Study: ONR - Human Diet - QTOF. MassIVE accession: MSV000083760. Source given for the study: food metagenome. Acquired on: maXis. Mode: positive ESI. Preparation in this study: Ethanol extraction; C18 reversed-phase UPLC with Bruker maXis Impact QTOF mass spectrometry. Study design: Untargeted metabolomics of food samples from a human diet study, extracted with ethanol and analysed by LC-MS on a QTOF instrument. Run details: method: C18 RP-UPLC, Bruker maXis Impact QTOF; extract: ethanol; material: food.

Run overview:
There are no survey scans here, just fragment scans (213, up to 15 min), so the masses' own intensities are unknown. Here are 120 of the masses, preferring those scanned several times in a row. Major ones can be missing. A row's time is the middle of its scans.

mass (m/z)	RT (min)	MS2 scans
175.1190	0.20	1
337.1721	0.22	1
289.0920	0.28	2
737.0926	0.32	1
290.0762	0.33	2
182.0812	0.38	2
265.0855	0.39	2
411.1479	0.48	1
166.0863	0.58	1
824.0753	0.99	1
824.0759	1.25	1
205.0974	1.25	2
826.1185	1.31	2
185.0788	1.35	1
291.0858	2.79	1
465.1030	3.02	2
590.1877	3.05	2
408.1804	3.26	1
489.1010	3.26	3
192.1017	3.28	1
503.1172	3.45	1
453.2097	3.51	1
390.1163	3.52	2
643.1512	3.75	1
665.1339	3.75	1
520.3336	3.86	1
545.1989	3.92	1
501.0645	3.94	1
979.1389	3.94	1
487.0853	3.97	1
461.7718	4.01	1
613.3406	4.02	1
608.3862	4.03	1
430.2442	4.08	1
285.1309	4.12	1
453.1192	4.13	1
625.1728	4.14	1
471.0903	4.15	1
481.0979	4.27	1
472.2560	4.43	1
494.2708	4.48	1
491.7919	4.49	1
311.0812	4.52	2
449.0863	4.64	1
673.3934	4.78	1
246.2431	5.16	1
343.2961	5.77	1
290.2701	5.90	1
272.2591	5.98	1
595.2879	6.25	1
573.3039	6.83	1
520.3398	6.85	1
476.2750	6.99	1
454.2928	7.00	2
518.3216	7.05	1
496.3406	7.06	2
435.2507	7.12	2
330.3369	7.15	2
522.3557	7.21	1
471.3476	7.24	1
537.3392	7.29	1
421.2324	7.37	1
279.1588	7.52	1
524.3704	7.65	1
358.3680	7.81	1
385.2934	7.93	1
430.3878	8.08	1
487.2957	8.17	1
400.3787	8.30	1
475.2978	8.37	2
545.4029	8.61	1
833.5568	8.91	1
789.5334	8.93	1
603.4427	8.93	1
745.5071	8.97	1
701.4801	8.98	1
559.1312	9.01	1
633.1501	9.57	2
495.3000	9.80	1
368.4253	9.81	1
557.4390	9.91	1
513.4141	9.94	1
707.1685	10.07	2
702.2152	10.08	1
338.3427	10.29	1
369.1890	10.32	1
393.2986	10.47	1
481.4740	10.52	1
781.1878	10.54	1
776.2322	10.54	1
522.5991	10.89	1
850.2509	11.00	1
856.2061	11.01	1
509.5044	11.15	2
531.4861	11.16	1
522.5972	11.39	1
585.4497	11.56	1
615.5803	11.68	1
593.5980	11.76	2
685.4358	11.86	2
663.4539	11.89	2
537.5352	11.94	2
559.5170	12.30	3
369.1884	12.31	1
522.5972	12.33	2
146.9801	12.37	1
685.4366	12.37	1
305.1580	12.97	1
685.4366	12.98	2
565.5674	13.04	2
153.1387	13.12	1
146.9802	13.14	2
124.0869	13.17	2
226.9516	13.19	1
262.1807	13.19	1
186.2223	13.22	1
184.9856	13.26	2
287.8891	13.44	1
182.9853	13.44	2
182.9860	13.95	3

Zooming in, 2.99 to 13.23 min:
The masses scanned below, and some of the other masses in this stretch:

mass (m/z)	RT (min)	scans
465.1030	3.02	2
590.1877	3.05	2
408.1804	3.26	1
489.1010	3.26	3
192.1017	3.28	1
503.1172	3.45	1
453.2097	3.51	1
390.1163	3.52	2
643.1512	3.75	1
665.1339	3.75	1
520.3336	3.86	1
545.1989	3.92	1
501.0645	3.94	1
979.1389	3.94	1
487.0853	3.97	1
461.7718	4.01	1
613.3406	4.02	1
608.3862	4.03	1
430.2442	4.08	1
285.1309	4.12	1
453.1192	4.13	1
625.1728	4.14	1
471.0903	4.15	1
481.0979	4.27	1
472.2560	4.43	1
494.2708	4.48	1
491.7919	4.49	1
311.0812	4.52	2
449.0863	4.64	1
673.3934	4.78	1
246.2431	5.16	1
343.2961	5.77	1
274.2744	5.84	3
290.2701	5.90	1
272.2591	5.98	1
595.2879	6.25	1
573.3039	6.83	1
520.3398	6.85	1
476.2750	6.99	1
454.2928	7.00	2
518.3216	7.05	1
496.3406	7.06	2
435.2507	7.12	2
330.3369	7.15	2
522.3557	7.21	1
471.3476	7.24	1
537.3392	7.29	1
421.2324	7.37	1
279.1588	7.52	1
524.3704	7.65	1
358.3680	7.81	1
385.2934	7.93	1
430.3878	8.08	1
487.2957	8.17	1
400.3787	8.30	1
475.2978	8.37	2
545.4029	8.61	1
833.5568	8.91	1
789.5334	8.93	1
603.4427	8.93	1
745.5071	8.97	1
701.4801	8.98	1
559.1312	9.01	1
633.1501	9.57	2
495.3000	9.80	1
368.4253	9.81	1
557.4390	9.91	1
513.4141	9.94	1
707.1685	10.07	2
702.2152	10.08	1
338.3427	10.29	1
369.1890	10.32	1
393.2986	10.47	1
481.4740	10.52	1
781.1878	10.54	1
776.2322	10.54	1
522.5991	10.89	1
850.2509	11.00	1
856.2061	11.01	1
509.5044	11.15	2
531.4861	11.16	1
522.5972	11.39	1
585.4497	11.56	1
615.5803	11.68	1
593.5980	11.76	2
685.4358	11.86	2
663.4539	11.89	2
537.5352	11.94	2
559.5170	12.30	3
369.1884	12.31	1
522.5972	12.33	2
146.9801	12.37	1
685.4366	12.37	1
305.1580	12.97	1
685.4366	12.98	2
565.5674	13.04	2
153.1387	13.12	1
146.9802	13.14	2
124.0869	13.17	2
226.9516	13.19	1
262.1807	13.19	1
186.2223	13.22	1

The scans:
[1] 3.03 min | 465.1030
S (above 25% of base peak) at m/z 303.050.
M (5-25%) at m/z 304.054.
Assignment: Ion formula C21H21O12+; adduct and structure open. (p = 1.00). Class: Flavonoids.
Annotated peaks:
303.050: C15H11O7+ (C6H10O5 lost)

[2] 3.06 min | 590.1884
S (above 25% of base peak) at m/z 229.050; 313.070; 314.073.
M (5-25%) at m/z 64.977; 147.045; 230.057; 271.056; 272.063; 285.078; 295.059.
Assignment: Not annotated.

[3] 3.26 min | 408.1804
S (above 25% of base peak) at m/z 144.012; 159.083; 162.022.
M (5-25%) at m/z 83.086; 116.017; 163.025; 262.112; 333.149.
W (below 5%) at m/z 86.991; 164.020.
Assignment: Ion C16H30N3O7S+, likely [M+H]+ of C16H29N3O7S; structure open. (p = 0.98). Class: Carboxylic acids and derivatives.
Annotated peaks:
333.149: C14H25N2O5S+ (C2H5NO2 lost)
262.112: C14H18N2OS+•
162.022: C5H8NO3S+
159.083: C8H15OS+
144.012: C5H6NO2S+
116.017: C4H6NOS+
83.086: C6H11+

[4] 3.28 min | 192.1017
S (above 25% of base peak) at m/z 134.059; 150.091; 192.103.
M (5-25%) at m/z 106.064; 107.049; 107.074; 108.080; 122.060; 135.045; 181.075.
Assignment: Ion formula C11H14NO2+; adduct and structure open. (p = 1.00). Class: Pyridines and derivatives.
Annotated peaks:
192.103: precursor
150.091: C9H12NO+ (C2H2O lost)
134.059: C8H8NO+ (C3H6O lost)
122.060: C7H8NO+ (C4H6O lost)
108.080: C7H10N+ (C4H4O2 lost)
107.074: C7H9N+•
107.049: C7H7O+ (C4H7NO lost)
106.064: C7H8N+ (C4H6O2 lost)

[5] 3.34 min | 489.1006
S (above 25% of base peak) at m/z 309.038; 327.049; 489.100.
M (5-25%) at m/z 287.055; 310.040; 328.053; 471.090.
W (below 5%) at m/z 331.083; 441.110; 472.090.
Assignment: Ion C21H22NaO12+, likely [M+Na]+ of C21H22O12; structure open. (p = 0.95).
Annotated peaks:
489.100: precursor
471.090: C21H20NaO11+ (H2O lost)
327.049: C17H11O7+
309.038: C15H10NaO6+ (C6H12O6 lost)
287.055: C15H11O6+

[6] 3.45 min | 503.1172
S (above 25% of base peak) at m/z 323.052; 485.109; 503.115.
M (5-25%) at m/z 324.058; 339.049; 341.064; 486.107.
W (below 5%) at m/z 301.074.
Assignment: Neutral losses: C6H10O5 to 341.064, C6H12O6 to 323.052. Formula candidates: C16H27N2O14S+, score 0.34.

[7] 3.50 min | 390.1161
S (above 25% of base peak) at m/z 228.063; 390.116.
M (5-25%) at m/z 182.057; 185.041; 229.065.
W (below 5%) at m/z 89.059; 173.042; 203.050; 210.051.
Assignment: Ion C17H21NNaO8+, likely [M+Na]+ of C17H21NO8; structure open. (p = 0.98). Class: Indoles and derivatives.
Annotated peaks:
390.116: precursor
228.063: C11H11NNaO3+ (C6H10O5 lost)
182.057: C10H9NNaO+
Chance of each structure for C17H21NO8 [M+Na]+:
O=C(O)C(Cc1c[nH]c2ccccc12)OC1OC(CO)C(O)C(O)C1O (in silico) 0.17
other 0.83

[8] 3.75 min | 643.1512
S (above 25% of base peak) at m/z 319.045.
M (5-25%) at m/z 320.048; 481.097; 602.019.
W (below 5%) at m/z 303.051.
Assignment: Myricetin 3,3'-digalactoside, O=c1c(OC2OC(CO)C(O)C(O)C2O)c(-c2cc(O)c(O)c(OC3OC(CO)C(O)C(O)C3O)c2)oc2cc(O)cc(O)c12 or a close isomer (C27H30O18, [M+H]+). (p = 0.94). Class: Flavonoids.
Annotated peaks:
481.097: C21H21O13+ (C6H10O5 lost)
319.045: C15H11O8+

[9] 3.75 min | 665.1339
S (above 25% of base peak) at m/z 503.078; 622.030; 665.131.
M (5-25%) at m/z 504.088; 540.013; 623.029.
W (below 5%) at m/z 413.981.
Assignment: Comes out with scan 8, and the two masses fit one molecule, C27H30O18, as [M+H]+ there and [M+Na]+ here. The ion is then C27H30NaO18+.

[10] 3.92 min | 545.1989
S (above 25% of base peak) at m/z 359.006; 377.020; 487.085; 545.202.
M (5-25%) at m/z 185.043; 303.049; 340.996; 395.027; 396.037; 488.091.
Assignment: Ion formula probably C26H34NaO11+. A better scan would help confirm this. Much of the strong signal is not assigned to this ion.

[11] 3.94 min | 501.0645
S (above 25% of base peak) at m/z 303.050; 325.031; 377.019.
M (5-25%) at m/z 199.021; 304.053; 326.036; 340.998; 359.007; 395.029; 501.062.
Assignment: [M+Na]+ of C21H18O13; a weak lead is Quercetin-3-O-glucuronide, O=C(O)C1OC(Oc2c(-c3ccc(O)c(O)c3)oc3cc(O)cc(O)c3c2=O)C(O)C(O)C1O or something close to it. (p = 0.63). Class: Flavonoids.
Annotated peaks:
501.062: precursor
325.031: C15H10NaO7+ (C6H8O6 lost)
303.050: C15H11O7+ (C6H7NaO6 lost)
199.021: C6H8NaO6+
Chance of each structure for C21H18O13 [M+Na]+:
Quercetin-3-O-glucuronide, O=C(O)C1OC(Oc2c(-c3ccc(O)c(O)c3)oc3cc(O)cc(O)c3c2=O)C(O)C(O)C1O 0.30
Hypolaetin 8-glucuronide, O=C(O)C1OC(Oc2c(O)cc(O)c3c(=O)cc(-c4ccc(O)c(O)c4)oc23)C(O)C(O)C1O 0.07
O=C(O)C1OC(Oc2cc3oc(-c4ccc(O)c(O)c4)cc(=O)c3c(O)c2O)C(O)C(O)C1O 0.05
other 0.58

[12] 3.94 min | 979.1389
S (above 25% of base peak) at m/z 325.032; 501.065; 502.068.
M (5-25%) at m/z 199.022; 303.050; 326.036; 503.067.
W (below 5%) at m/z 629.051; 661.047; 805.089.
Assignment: Appears at about the same time as scan 11, and together they fit one molecule, C21H18O13, as [M+Na]+ there and [2M+Na]+ here. That would make the ion C42H36NaO26+.
Annotated peaks:
325.032: C15H10NaO7+
303.050: C15H11O7+
199.022: C6H8NaO6+

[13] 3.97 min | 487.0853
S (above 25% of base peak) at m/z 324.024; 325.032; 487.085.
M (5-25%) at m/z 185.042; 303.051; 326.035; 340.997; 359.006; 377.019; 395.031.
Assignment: Hyperoside, O=c1c(OC2OC(CO)C(O)C(O)C2O)c(-c2ccc(O)c(O)c2)oc2cc(O)cc(O)c12 or a close isomer (C21H20O12, [M+Na]+). (p = 0.94). Class: Flavonoids.
Annotated peaks:
487.085: precursor
325.032: C15H10NaO7+ (C6H10O5 lost)
324.024: C15H9NaO7+•
185.042: C6H10NaO5+
Chance of each structure for C21H20O12 [M+Na]+:
Hyperoside, O=c1c(OC2OC(CO)C(O)C(O)C2O)c(-c2ccc(O)c(O)c2)oc2cc(O)cc(O)c12 0.40
Spiraeoside, O=c1c(O)c(-c2ccc(OC3OC(CO)C(O)C(O)C3O)c(O)c2)oc2cc(O)cc(O)c12 0.04
other 0.56

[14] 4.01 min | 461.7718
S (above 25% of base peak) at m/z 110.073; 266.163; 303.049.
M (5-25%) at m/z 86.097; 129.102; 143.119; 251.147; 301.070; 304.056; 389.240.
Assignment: By mass alone: 129.102 C6H13N2O+.

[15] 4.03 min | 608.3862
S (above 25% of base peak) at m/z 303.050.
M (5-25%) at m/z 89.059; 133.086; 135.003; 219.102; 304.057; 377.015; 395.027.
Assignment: Ion formula probably C26H58NO14+.

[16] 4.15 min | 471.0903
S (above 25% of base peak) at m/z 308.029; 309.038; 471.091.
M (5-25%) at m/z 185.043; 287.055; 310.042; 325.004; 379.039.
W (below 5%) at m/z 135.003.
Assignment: [M+Na]+ of C21H20O11; probably Kaempferol-3-O-glucoside, O=c1c(OC2OC(CO)C(O)C(O)C2O)c(-c2ccc(O)cc2)oc2cc(O)cc(O)c12 or a near isomer. (p = 0.80). Class: Flavonoids.
Annotated peaks:
471.091: precursor
309.038: C15H10NaO6+ (C6H10O5 lost)
308.029: C15H9NaO6+•
287.055: C15H11O6+ (C6H9NaO5 lost)

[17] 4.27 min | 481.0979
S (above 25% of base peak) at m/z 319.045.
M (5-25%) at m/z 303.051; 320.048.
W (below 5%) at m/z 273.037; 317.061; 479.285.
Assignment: Putatively Myricetin-3-O-galactoside (C21H20O13, [M+H]+): O=c1c(OC2OC(CO)C(O)C(O)C2O)c(-c2cc(O)c(O)c(O)c2)oc2cc(O)cc(O)c12 The isomer Gossypin (O=c1c(O)c(-c2ccc(O)c(O)c2)oc2c(OC3OC(CO)C(O)C(O)C3O)c(O)cc(O)c12) fits about as well. Belongs to Phenylpropanoids and polyketides / Flavonoids.
Annotated peaks:
319.045: C15H11O8+ (C6H10O5 lost)

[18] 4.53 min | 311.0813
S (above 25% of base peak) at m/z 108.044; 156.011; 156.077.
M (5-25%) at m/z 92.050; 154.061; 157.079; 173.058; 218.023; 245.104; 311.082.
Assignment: Likely Sulfadimethoxine, COc1cc(NS(=O)(=O)c2ccc(N)cc2)nc(OC)n1 (C12H14N4O4S, [M+H]+). (p = 0.79). Class: Benzene and substituted derivatives.
Annotated peaks:
311.082: precursor
245.104: C12H13N4O2+ (H2O2S lost)
218.023: C6H8N3O4S+ (*S(=O)(=O)Nc1cc(OC)nc(OC)n1)
156.077: C6H10N3O2+ (*Nc1cc(OC)nc(OC)n1)
156.011: C6H6NO2S+ (*S(=O)(=O)c1ccc(N)cc1)
154.061: C6H8N3O2+ (*Nc1cc(OC)nc(OC)n1)
108.044: C6H6NO+
92.050: C6H6N+ (*c1ccc(N)cc1)
Chance of each structure for C12H14N4O4S [M+H]+:
Sulfadimethoxine, COc1cc(NS(=O)(=O)c2ccc(N)cc2)nc(OC)n1 0.79
sulphamoprine, COc1cc(OC)nc(NS(=O)(=O)c2ccc(N)cc2)n1 0.09
Sulfadoxine, COc1ncnc(NS(=O)(=O)c2ccc(N)cc2)c1OC 0.05
other 0.07

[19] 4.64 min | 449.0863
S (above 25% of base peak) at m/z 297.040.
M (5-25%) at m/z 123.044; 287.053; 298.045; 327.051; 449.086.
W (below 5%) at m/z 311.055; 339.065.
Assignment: Likely Mururin A, O=c1cc2oc3cc4c(c5oc(O)cc(c2cc1O)c35)CC(O)C(c1ccc(O)c(O)c1)O4 (C24H16O9, [M+H]+). (p = 0.78). Class: Flavonoids.
Annotated peaks:
449.086: precursor
311.055: C17H11O6+ (C7H6O3 lost)
297.040: C16H9O6+ (C8H8O3 lost)
123.044: C7H7O2+
Chance of each structure for C24H16O9 [M+H]+:
Mururin A, O=c1cc2oc3cc4c(c5oc(O)cc(c2cc1O)c35)CC(O)C(c1ccc(O)c(O)c1)O4 0.78
other 0.22

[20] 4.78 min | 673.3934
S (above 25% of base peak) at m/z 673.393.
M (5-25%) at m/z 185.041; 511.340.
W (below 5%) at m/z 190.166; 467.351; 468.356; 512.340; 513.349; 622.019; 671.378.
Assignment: Ion C36H58NaO10+, likely [M+Na]+ of C36H58O10; structure open. (p = 0.93). Class: Prenol lipids.
Annotated peaks:
673.393: precursor
511.340: C30H48NaO5+ (C6H10O5 lost)
185.041: C6H10NaO5+
Chance of each structure for C36H58O10 [M+Na]+:
Pedunculoside, CC1CCC2(C(=O)OC3OC(CO)C(O)C(O)C3O)CCC3(C)C(=CCC4C5(C)CCC(O)C(C)(CO)C5CCC43C)C2C1(C)O 0.07
CC1C(CO)CCC2(C(=O)OC3OC(CO)C(O)C(O)C3O)CCC3(C)C(=CCC4C5(C)CC(O)C(O)C(C)(C)C5CCC43C)C12 0.04
Rosamultin, CC1CCC2(C(=O)OC3OC(CO)C(O)C(O)C3O)CCC3(C)C(=CCC4C5(C)CC(O)C(O)C(C)(C)C5CCC43C)C2C1(C)O 0.03
other 0.86

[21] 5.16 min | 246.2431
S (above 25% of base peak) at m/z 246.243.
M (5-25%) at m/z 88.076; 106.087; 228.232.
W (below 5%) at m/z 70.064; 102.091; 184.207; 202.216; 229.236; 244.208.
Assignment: Ion formula C14H32NO2+; adduct and structure open. (p = 1.00).
Annotated peaks:
246.243: precursor
228.232: C14H30NO+ (H2O lost)
202.216: C12H28NO+ (C2H4O lost)
184.207: C12H26N+ (C2H6O2 lost)

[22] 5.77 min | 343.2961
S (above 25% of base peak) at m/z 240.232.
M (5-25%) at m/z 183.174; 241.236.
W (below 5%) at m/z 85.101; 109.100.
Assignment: Ion formula C19H39N2O3+; adduct and structure open. (p = 1.00). Class: Carboxylic acids and derivatives.
Annotated peaks:
240.232: C15H30NO+ (C4H9NO2 lost)
183.174: C12H23O+ (C7H16N2O2 lost)

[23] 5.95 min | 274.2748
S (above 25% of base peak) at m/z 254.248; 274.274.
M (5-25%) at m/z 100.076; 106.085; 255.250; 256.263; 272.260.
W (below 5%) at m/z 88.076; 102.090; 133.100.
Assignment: Ion formula C16H36NO2+; adduct and structure open.

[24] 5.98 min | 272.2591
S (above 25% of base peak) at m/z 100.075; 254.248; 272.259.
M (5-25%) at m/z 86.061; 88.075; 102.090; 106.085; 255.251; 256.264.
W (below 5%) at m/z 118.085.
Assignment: Ion C16H34NO2+, likely [M+H]+ of C16H33NO2; structure open. (p = 0.79).
Annotated peaks:
272.259: precursor
254.248: C16H32NO+ (H2O lost)
100.075: C5H10NO+ (C11H24O lost)
88.075: C4H10NO+ (C12H24O lost)
86.061: C4H8NO+ (C12H26O lost)
Chance of each structure for C16H33NO2 [M+H]+:
CCCCCCCCCCCCN1CCOC(O)C1 (in silico) 0.11
other 0.89

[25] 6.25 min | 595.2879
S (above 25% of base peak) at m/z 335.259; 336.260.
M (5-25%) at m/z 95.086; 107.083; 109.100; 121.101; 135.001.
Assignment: Tentatively the lipid LPI 18:3 (C27H47O12P, [M+H]+). (p = 0.64).
Annotated peaks:
335.259: C21H35O3+
121.101: C9H13+
109.100: C8H13+
95.086: C7H11+

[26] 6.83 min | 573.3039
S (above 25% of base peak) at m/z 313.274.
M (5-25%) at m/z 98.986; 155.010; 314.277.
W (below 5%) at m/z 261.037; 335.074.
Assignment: Likely the lipid LPI 16:0 (C25H49O12P, [M+H]+). (p = 0.90).
Annotated peaks:
335.074: C9H20O11P+
313.274: C19H37O3+
155.010: C3H8O5P+

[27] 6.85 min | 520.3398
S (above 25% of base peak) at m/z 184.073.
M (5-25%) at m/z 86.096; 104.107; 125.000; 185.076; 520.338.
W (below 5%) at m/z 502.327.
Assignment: Lipid: LPC 18:2 (C26H50NO7P, [M+H]+).
Annotated peaks:
520.338: precursor
184.073: C5H15NO4P+
125.000: C2H6O4P+
104.107: C5H14NO+
86.096: C5H12N+

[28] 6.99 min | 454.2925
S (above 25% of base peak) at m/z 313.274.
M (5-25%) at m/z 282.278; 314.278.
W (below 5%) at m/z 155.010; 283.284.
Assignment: Lipid: LPE 16:0 (C21H44NO7P, [M+H]+).
Annotated peaks:
313.274: C19H37O3+ (C2H8NO4P lost)
282.278: C18H36NO+ (C3H9O6P lost)
155.010: C3H8O5P+

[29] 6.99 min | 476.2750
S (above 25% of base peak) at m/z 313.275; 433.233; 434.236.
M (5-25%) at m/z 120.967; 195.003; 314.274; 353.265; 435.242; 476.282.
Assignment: Appears at about the same time as scan 28, and the two masses fit one molecule, C21H44NO7P, as [M+H]+ there and [M+Na]+ here. Tentatively the lipid LPE 16:0 (C21H44NO7P, [M+Na]+). (p = 0.56).
Annotated peaks:
433.233: C19H39NaO7P+ (C2H5N lost)
353.265: C19H38NaO4+ (C2H6NO3P lost)
195.003: C3H9NaO6P+

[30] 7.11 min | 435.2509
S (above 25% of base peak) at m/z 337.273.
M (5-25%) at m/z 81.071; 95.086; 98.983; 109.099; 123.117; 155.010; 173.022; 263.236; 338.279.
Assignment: Tentatively the lipid LPA 18:2 (C21H39O7P, [M+H]+). (p = 0.58).
Annotated peaks:
337.273: C21H37O3+ (H3PO4 lost)
173.022: C3H10O6P+
155.010: C3H8O5P+
123.117: C9H15+
98.983: H4O4P+
95.086: C7H11+

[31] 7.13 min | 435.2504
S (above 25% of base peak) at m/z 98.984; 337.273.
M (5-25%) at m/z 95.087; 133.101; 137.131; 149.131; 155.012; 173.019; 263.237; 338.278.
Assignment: Tentatively the lipid LPA 18:2 (C21H39O7P, [M+H]+). (p = 0.57).
Annotated peaks:
337.273: C21H37O3+ (H3PO4 lost)
263.237: C18H31O+ (C3H9O6P lost)
149.131: C11H17+
133.101: C10H13+
98.984: H4O4P+

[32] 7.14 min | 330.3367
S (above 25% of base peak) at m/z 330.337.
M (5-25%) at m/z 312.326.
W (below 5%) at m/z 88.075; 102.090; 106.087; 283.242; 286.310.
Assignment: Ion formula C20H44NO2+; adduct and structure open. (p = 1.00). Class: Fatty Acyls.
Annotated peaks:
330.337: precursor
312.326: C20H42NO+ (H2O lost)
286.310: C18H40NO+ (C2H4O lost)

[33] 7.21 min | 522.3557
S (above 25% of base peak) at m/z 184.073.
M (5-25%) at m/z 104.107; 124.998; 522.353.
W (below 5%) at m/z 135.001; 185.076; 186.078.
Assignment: LPC 18:1, C26H52NO7P, [M+H]+; lysophosphatidylcholine by its class-specific fragments.
Annotated peaks:
522.353: precursor
184.073: C5H15NO4P+
104.107: C5H14NO+

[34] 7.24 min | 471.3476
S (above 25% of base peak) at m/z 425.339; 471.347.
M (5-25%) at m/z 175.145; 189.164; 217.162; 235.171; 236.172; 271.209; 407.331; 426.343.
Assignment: Ion formula C30H47O4+; adduct and structure open. A better scan would help confirm this.

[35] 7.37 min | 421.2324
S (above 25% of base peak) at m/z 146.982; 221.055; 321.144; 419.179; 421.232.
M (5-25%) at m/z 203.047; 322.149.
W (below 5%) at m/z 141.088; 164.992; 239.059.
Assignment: Ion C18H39NaO7P+, likely [M+Na]+ of C18H39O7P; structure open. (p = 0.98). Class: Organic phosphoric acids and derivatives.
Annotated peaks:
421.232: precursor
321.144: C12H27NaO6P+ (C6H12O lost)
221.055: C6H15NaO5P+
164.992: C2H7NaO5P+
146.982: C2H5NaO4P+
Chance of each structure for C18H39O7P [M+Na]+:
Tri(butoxyethyl)phosphate, CCCCOCCOP(=O)(OCCOCCCC)OCCOCCCC 0.17
other 0.83

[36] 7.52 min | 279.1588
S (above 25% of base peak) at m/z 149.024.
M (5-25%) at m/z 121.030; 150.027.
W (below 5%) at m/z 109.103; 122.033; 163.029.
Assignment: Ion C16H23O4+, likely [M+H]+ of C16H22O4; structure open. (p = 0.95). Class: Benzene and substituted derivatives.
Annotated peaks:
149.024: C8H5O3+ (C8H18O lost)
Chance of each structure for C16H22O4 [M+H]+:
Dibutyl phthalate, CCCCOC(=O)c1ccccc1C(=O)OCCCC 0.48
Diisobutyl phthalate, CC(C)COC(=O)c1ccccc1C(=O)OCC(C)C 0.09
Octyl hydrogen phthalate, CCCCCCCCOC(=O)c1ccccc1C(=O)O 0.04
other 0.39

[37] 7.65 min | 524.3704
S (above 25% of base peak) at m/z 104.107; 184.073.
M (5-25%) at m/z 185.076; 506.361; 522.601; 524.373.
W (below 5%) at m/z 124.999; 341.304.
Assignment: Fragments are those of a lysophosphatidylcholine. Mass fits LPC 18:0, C26H54NO7P, as [M+H]+.
Annotated peaks:
524.373: precursor
506.361: C26H53NO6P+ (H2O lost)
341.304: C21H41O3+ (C5H14NO4P lost)
184.073: C5H15NO4P+
104.107: C5H14NO+

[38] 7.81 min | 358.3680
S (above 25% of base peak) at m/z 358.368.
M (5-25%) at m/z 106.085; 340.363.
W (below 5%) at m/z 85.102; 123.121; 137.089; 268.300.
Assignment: Ion formula probably C22H48NO2+.

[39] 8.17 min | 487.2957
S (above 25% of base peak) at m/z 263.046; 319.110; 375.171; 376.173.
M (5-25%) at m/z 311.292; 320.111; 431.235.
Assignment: [M+H]+ of C29H43O4P; best candidate, uncertain: CC(C)(C)c1cc2c(c(C(C)(C)C)c1)OP(=O)(O)Oc1c(cc(C(C)(C)C)cc1C(C)(C)C)C2. (p = 0.53). Class: Organic phosphoric acids and derivatives.
Annotated peaks:
431.235: C25H36O4P+ (C4H8 lost)
375.171: C21H28O4P+ (C8H16 lost)
319.110: C17H20O4P+ (C12H24 lost)
263.046: C13H12O4P+
Chance of each structure for C29H43O4P [M+H]+:
CC(C)(C)c1cc2c(c(C(C)(C)C)c1)OP(=O)(O)Oc1c(cc(C(C)(C)C)cc1C(C)(C)C)C2 0.53
CC(C)(C)c1ccc2c(C(C)(C)C)c1Cc1c(C(C)(C)C)ccc(c1C(C)(C)C)OP(=O)(O)O2 0.04
COP1(=O)Oc2c(cc(C(C)(C)C)cc2C(C)(C)C)-c2cc(C(C)(C)C)cc(C(C)(C)C)c2O1 0.04
CC(C)(C)c1cc2c(c(C(C)(C)C)c1)Cc1c(cc(C(C)(C)C)cc1C(C)(C)C)OP(=O)(O)O2 0.04
other 0.35

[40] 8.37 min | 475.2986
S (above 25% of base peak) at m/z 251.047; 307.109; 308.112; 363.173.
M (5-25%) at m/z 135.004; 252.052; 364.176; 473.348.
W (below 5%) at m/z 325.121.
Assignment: Ion C28H44O4P+, likely [M+H]+ of C28H43O4P; structure open. (p = 0.89). Class: Organic phosphoric acids and derivatives.
Annotated peaks:
307.109: C16H20O4P+ (C12H24 lost)
251.047: C12H12O4P+

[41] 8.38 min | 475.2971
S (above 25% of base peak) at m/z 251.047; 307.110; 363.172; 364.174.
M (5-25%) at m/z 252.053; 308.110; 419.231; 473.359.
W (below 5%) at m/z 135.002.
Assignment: Ion C28H44O4P+, likely [M+H]+ of C28H43O4P; structure open. (p = 0.90). Class: Organic phosphoric acids and derivatives.
Annotated peaks:
363.172: C20H28O4P+ (C8H16 lost)
307.110: C16H20O4P+ (C12H24 lost)
251.047: C12H12O4P+

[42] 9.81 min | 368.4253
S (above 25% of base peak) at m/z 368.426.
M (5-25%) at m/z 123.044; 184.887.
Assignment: Ion formula probably C25H54N+.

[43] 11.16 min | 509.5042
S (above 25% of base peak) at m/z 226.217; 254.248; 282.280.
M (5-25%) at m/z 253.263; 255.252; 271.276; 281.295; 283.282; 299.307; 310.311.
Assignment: [M+H]+ of C32H64N2O2; a weak lead is N-[2-(tetradecanoylamino)ethyl]hexadecanamide, CCCCCCCCCCCCCCCC(=O)NCCNC(=O)CCCCCCCCCCCCC or something close to it. (p = 0.50). Class: Fatty Acyls.
Annotated peaks:
310.311: C20H40NO+ (C12H25NO lost)
299.307: C18H39N2O+
282.280: C18H36NO+
281.295: C18H37N2+
254.248: C16H32NO+
253.263: C16H33N2+
226.217: C14H28NO+

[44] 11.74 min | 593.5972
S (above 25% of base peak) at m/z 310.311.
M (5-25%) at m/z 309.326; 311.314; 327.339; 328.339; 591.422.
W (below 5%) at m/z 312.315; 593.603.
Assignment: Ion formula probably C38H77N2O2+. The call may need more than this one scan. (p = 0.68).
Annotated peaks:
593.603: precursor
310.311: C20H40NO+
309.326: C20H41N2+
Chance of each structure for C38H76N2O2 [M+H]+:
CCCCCCCCCCCCCCCCCC(=O)NCCNC(=O)CCCCCCCCCCCCCCCCC 0.41
other 0.59

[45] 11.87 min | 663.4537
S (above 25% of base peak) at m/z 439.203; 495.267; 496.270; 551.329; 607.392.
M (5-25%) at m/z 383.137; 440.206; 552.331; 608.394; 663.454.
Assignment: C42H63O4P, seen as [M+H]+. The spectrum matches Tris(2,4-di-tert-butylphenyl)phosphate, CC(C)(C)c1ccc(OP(=O)(Oc2ccc(C(C)(C)C)cc2C(C)(C)C)Oc2ccc(C(C)(C)C)cc2C(C)(C)C)c(C(C)(C)C)c1 (MSI level 2).
Annotated peaks:
663.454: precursor
607.392: C38H56O4P+ (C4H8 lost)
551.329: C34H48O4P+ (C8H16 lost)
495.267: C30H40O4P+ (C12H24 lost)
439.203: C26H32O4P+

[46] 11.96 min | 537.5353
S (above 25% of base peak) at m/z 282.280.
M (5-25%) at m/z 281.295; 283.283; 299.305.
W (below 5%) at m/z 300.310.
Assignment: [M+H]+ of C34H68N2O2; a weak lead is N-[2-(hexadecanoylamino)ethyl]hexadecanamide, CCCCCCCCCCCCCCCC(=O)NCCNC(=O)CCCCCCCCCCCCCCC or something close to it. (p = 0.68). Class: Fatty Acyls.
Annotated peaks:
299.305: C18H39N2O+
282.280: C18H36NO+
281.295: C18H37N2+

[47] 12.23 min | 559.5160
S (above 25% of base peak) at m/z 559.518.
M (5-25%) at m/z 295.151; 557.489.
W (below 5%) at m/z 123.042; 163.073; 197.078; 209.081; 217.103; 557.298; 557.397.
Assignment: Ion formula probably C34H68N2NaO2+. Another ion of the same compound would help confirm this.

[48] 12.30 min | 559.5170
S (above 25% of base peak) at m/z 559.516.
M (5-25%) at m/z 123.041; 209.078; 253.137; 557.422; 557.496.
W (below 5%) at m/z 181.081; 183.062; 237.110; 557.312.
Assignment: Ion formula C34H68N2NaO2+; adduct and structure open. Another ion of the same compound would help confirm this.

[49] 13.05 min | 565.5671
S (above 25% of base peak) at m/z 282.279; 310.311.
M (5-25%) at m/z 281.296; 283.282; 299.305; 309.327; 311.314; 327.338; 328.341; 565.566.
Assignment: [M+H]+ of C36H72N2O2; a weak lead is N-[2-(hexadecanoylamino)ethyl]octadecanamide, CCCCCCCCCCCCCCCCCC(=O)NCCNC(=O)CCCCCCCCCCCCCCC or something close to it. (p = 0.52).
Annotated peaks:
565.566: precursor
327.338: C20H43N2O+
310.311: C20H40NO+
309.327: C20H41N2+
299.305: C18H39N2O+
282.279: C18H36NO+
Chance of each structure for C36H72N2O2 [M+H]+:
N-[2-(hexadecanoylamino)ethyl]octadecanamide, CCCCCCCCCCCCCCCCCC(=O)NCCNC(=O)CCCCCCCCCCCCCCC 0.43
other 0.57

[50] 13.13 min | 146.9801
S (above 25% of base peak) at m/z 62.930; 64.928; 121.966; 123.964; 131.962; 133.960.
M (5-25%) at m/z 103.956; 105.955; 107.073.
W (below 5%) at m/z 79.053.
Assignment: Likely inorganic or metal-containing ion. (p = 0.80)

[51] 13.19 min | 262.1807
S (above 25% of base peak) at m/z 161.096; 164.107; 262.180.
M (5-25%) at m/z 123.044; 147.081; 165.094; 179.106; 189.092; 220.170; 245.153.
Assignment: Ion formula C16H24NO2+; adduct and structure open. (p = 0.98).
Annotated peaks:
262.180: precursor
245.153: C16H21O2+ (NH3 lost)
220.170: C14H22NO+ (C2H2O lost)
179.106: C11H15O2+ (C5H9N lost)
164.107: C10H14NO+ (C6H10O lost)
161.096: C11H13O+ (C5H11NO lost)
147.081: C10H11O+ (C6H13NO lost)
123.044: C7H7O2+ (C9H17N lost)

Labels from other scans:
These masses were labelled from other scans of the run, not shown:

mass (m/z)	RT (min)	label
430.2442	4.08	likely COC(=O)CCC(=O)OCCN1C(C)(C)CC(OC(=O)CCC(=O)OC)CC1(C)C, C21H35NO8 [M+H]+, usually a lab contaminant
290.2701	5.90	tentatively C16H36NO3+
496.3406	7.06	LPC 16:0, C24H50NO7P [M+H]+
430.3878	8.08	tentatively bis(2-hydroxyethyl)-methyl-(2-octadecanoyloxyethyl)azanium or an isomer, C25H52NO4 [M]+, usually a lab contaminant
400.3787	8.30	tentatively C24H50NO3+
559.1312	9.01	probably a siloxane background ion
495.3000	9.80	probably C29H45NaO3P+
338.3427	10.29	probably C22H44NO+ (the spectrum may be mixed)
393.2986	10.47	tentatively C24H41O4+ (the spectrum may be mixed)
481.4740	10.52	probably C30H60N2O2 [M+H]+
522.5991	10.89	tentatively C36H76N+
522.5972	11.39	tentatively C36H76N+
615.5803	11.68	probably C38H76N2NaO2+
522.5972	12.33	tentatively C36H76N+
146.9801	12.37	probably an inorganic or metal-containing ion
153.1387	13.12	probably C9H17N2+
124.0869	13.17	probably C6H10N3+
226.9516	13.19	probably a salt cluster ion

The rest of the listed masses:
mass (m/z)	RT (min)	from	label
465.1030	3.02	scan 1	C21H21O12+
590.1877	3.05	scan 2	not assigned
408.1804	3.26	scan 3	probably C16H29N3O7S [M+H]+
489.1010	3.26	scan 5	probably C21H22O12 [M+Na]+
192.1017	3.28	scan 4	C11H14NO2+
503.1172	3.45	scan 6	not assigned
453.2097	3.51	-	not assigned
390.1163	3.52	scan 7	probably C17H21NO8 [M+Na]+
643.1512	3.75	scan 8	Myricetin 3,3'-digalactoside or an isomer, C27H30O18 [M+H]+
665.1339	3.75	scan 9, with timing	probably [M+Na]+ of the molecule that gives 643.1512 (Myricetin 3,3'-digalactoside or an isomer)
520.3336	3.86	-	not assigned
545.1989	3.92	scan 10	tentatively C26H34NaO11+ (the spectrum may be mixed)
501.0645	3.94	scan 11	tentatively Quercetin-3-O-glucuronide or an isomer, C21H18O13 [M+Na]+
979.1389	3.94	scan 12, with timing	probably [2M+Na]+ of the molecule that gives 501.0645 (tentatively Quercetin-3-O-glucuronide or an isomer)
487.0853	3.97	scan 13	Hyperoside or an isomer, C21H20O12 [M+Na]+
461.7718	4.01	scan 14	not assigned
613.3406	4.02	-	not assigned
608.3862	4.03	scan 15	tentatively C26H58NO14+
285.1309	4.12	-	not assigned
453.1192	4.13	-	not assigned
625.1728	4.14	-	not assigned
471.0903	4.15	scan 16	likely Kaempferol-3-O-glucoside or an isomer, C21H20O11 [M+Na]+
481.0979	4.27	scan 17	putatively Myricetin-3-O-galactoside or an isomer, C21H20O13 [M+H]+
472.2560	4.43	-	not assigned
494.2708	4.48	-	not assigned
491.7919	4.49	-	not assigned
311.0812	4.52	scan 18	likely Sulfadimethoxine, C12H14N4O4S [M+H]+, often an added standard
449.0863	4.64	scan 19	likely Mururin A, C24H16O9 [M+H]+
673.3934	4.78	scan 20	probably C36H58O10 [M+Na]+
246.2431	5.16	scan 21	C14H32NO2+
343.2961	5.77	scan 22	C19H39N2O3+
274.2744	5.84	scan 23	probably C16H36NO2+
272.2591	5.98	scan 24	probably C16H33NO2 [M+H]+
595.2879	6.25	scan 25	tentatively LPI 18:3, C27H47O12P [M+H]+
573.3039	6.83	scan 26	likely LPI 16:0, C25H49O12P [M+H]+
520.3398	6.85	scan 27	LPC 18:2, C26H50NO7P [M+H]+
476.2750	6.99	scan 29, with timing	probably [M+Na]+ of the molecule that gives 454.2928 (LPE 16:0)
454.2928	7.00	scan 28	LPE 16:0, C21H44NO7P [M+H]+
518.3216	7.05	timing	probably [M+Na]+ of the molecule that gives 496.3406 (LPC 16:0)
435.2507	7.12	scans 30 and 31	tentatively LPA 18:2, C21H39O7P [M+H]+
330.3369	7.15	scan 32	C20H44NO2+
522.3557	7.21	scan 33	LPC 18:1, C26H52NO7P [M+H]+
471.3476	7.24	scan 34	probably C30H47O4+
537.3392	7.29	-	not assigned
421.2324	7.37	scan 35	probably C18H39O7P [M+Na]+
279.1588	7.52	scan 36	probably C16H22O4 [M+H]+
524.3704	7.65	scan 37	LPC 18:0, C26H54NO7P [M+H]+
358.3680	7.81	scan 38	tentatively C22H48NO2+
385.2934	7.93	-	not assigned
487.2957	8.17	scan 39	tentatively CC(C)(C)c1cc2c(c(C(C)(C)C)c1)OP(=O)(O)Oc1c(cc(C(C)(C)C)cc1C(C)(C)C)C2, C29H43O4P [M+H]+, usually a lab contaminant
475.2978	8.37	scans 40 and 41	probably C28H43O4P [M+H]+
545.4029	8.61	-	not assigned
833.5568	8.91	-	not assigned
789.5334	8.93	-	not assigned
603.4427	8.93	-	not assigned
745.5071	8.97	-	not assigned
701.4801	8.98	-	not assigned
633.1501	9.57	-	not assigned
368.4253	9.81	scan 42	tentatively C25H54N+
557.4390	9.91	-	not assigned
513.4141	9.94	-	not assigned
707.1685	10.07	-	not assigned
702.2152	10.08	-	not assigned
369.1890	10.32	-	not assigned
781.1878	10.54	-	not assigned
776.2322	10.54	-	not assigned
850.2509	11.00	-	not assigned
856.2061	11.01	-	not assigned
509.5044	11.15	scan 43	tentatively N-[2-(tetradecanoylamino)ethyl]hexadecanamide or an isomer, C32H64N2O2 [M+H]+, usually a lab contaminant
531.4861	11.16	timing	probably [M+Na]+ of the molecule that gives 509.5044 (C32H64N2O2), usually a lab contaminant
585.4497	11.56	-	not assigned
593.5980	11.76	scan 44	tentatively C38H77N2O2+
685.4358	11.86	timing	probably [M+Na]+ of the molecule that gives 663.4539 (putatively Tris(2,4-di-tert-butylphenyl)phosphate), usually a lab contaminant
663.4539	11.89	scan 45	putatively Tris(2,4-di-tert-butylphenyl)phosphate, C42H63O4P [M+H]+, usually a lab contaminant
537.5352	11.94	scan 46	tentatively N-[2-(hexadecanoylamino)ethyl]hexadecanamide or an isomer, C34H68N2O2 [M+H]+, usually a lab contaminant
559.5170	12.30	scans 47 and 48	tentatively C34H68N2NaO2+
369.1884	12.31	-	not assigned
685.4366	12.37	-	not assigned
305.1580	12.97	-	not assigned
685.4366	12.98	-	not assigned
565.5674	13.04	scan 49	tentatively N-[2-(hexadecanoylamino)ethyl]octadecanamide or an isomer, C36H72N2O2 [M+H]+, usually a lab contaminant
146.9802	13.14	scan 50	probably an inorganic or metal-containing ion
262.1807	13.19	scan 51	C16H24NO2+
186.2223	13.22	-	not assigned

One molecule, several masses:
- At 3.75 min, 2 masses probably come from one molecule, Myricetin 3,3'-digalactoside or an isomer (C27H30O18): 643.1512 [M+H]+ and 665.1339 [M+Na]+.
- At 3.94 min, 2 masses probably come from one molecule, tentatively Quercetin-3-O-glucuronide or an isomer (C21H18O13): 501.0645 [M+Na]+ and 979.1389 [2M+Na]+.
- At 7.00 min, 2 masses probably come from one molecule, LPE 16:0 (C21H44NO7P): 454.2928 [M+H]+ and 476.2750 [M+Na]+.
- At 7.06 min, 2 masses probably come from one molecule, LPC 16:0 (C24H50NO7P): 496.3406 [M+H]+ and 518.3216 [M+Na]+.
- At 11.15 min, 2 masses probably come from one molecule, tentatively N-[2-(tetradecanoylamino)ethyl]hexadecanamide or an isomer (C32H64N2O2), usually a lab contaminant: 509.5044 [M+H]+ and 531.4861 [M+Na]+.
- At 11.89 min, 2 masses probably come from one molecule, putatively Tris(2,4-di-tert-butylphenyl)phosphate (C42H63O4P), usually a lab contaminant: 663.4539 [M+H]+ and 685.4358 [M+Na]+.